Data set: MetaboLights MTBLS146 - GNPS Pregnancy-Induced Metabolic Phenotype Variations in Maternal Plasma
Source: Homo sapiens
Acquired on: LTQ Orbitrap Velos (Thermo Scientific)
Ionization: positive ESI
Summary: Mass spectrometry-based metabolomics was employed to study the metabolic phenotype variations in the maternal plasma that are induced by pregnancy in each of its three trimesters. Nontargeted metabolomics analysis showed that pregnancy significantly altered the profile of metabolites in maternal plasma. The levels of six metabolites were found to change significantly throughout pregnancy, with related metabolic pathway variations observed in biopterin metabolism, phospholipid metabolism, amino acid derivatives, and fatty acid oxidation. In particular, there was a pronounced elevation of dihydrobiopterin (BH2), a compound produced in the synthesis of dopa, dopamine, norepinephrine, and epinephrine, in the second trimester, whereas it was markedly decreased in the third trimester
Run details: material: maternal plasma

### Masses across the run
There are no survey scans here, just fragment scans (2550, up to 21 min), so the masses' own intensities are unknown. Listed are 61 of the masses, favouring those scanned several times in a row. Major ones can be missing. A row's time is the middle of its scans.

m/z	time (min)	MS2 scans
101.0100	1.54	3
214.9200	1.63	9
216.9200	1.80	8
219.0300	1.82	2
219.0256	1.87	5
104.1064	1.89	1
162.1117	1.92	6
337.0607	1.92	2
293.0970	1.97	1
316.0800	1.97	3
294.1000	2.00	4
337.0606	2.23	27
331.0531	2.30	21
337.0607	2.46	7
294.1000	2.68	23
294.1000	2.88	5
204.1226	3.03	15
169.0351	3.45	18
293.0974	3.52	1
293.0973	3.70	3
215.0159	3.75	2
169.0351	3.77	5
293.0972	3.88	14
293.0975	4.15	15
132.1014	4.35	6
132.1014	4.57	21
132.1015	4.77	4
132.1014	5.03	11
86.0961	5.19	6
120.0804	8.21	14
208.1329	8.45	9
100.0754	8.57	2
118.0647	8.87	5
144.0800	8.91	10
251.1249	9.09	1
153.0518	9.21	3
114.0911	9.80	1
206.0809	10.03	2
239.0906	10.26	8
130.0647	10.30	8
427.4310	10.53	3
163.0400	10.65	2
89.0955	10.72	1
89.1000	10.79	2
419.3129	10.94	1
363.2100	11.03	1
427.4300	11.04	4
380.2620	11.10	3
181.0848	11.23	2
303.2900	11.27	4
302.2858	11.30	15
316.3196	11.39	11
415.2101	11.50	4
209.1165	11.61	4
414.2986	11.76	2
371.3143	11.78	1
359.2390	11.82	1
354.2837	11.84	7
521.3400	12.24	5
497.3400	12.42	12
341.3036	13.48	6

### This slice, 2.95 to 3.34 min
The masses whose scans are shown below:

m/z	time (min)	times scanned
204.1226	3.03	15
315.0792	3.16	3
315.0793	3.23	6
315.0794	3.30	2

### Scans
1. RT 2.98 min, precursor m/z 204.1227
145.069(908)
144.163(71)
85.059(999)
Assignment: Ion formula probably C9H18NO4+. A better scan would help confirm this. Some main peaks are unassigned, so the spectrum may be mixed.

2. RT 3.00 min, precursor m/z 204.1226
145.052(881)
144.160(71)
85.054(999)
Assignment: The ion is C9H18NO4+. A better scan would help confirm this. Some main peaks are unassigned, so the spectrum may be mixed.

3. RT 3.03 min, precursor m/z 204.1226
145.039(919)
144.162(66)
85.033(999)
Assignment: The ion is C9H18NO4+. A better scan would help confirm this. Some main peaks are unassigned, so the spectrum may be mixed.

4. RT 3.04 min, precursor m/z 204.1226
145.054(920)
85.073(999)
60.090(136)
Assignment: The ion is C9H18NO4+. A better scan would help confirm this. Some main peaks are unassigned, so the spectrum may be mixed.

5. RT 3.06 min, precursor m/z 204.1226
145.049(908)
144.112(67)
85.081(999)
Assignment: The ion is C9H18NO4+. A better scan would help confirm this. Some main peaks are unassigned, so the spectrum may be mixed.

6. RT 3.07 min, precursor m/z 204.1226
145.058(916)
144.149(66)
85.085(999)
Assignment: The ion is C9H18NO4+. A better scan would help confirm this.

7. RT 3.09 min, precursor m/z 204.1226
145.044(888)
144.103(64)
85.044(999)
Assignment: The ion is C9H18NO4+. A better scan would help confirm this. Some main peaks are unassigned, so the spectrum may be mixed.

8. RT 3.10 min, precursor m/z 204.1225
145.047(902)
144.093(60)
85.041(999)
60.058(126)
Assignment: The ion is C9H18NO4+. A better scan would help confirm this. Some main peaks are unassigned, so the spectrum may be mixed.

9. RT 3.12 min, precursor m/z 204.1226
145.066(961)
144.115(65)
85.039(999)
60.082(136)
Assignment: The ion is C9H18NO4+. A better scan would help confirm this. Some main peaks are unassigned, so the spectrum may be mixed.

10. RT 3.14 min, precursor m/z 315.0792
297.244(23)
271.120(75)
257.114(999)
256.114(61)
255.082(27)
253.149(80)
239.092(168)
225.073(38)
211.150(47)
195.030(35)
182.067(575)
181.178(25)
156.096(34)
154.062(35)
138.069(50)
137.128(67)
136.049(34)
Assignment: Ion formula probably C10H16N2NaO8+. A better scan would help confirm this. Some main peaks are unassigned, so the spectrum may be mixed.

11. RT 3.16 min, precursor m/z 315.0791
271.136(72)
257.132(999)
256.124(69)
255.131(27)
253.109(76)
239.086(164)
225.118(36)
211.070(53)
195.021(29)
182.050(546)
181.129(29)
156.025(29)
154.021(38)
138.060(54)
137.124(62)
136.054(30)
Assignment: The ion is C10H16N2NaO8+. A better scan would help confirm this. Some main peaks are unassigned, so the spectrum may be mixed.

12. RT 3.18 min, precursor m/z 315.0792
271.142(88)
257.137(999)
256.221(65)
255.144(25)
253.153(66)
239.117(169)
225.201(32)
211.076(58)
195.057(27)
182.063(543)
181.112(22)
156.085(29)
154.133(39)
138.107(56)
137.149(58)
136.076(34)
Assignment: Ion formula probably C10H16N2NaO8+. A better scan would help confirm this. Some main peaks are unassigned, so the spectrum may be mixed.

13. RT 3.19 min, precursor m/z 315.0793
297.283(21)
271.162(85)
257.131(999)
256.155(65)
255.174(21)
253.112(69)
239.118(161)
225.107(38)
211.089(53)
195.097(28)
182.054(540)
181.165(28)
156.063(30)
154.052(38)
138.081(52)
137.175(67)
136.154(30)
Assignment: Ion formula probably C10H16N2NaO8+. A better scan would help confirm this. Some main peaks are unassigned, so the spectrum may be mixed.

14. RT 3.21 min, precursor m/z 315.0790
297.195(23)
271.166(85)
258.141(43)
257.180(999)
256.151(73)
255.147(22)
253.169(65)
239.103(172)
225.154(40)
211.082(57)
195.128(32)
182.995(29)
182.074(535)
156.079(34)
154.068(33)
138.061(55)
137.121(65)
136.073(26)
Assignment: Ion formula probably C10H16N2NaO8+. A better scan would help confirm this. Some main peaks are unassigned, so the spectrum may be mixed.

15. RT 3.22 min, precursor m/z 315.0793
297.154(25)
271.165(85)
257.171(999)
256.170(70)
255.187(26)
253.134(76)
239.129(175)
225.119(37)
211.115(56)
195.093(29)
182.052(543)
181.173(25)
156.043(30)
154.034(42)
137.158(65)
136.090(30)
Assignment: The ion is C10H16N2NaO8+. A better scan would help confirm this. Some main peaks are unassigned, so the spectrum may be mixed.

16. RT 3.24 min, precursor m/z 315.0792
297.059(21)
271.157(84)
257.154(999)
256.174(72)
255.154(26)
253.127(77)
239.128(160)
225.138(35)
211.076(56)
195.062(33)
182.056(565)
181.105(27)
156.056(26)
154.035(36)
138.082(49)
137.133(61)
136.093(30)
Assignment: The ion is C10H16N2NaO8+. A better scan would help confirm this. Some main peaks are unassigned, so the spectrum may be mixed.

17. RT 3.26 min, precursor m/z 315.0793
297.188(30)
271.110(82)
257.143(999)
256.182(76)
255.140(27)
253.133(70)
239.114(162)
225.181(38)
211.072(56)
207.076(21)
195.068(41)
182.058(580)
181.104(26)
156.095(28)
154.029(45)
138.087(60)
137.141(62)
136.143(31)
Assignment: The ion is C10H16N2NaO8+. A better scan would help confirm this. Some main peaks are unassigned, so the spectrum may be mixed.

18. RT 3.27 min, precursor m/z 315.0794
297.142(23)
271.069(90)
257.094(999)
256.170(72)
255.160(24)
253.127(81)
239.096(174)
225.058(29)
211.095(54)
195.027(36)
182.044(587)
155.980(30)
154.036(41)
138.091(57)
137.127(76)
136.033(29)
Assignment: The ion is C10H16N2NaO8+. A better scan would help confirm this. Some main peaks are unassigned, so the spectrum may be mixed.

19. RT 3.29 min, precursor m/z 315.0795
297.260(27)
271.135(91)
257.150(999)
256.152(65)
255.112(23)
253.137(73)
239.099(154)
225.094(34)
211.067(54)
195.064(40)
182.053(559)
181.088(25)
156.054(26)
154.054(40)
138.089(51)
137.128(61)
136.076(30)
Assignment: The ion is C10H16N2NaO8+. A better scan would help confirm this. Some main peaks are unassigned, so the spectrum may be mixed.

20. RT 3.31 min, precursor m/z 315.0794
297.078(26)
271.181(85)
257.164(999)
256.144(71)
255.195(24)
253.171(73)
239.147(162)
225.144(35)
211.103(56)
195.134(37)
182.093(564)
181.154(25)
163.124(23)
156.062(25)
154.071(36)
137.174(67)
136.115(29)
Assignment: The ion is C10H16N2NaO8+. A better scan would help confirm this. Some main peaks are unassigned, so the spectrum may be mixed.

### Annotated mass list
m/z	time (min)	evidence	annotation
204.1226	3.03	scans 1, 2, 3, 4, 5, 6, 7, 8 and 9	tentatively C9H18NO4+ (the spectrum may be mixed)
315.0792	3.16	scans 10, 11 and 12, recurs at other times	tentatively C10H16N2NaO8+ (the spectrum may be mixed) (perhaps background, or a peak's tail)
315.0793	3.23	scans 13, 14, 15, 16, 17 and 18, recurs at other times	tentatively C10H16N2NaO8+ (the spectrum may be mixed) (perhaps background, or a peak's tail)
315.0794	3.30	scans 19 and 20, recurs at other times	probably C10H16N2NaO8+ (the spectrum may be mixed) (perhaps background, or a peak's tail)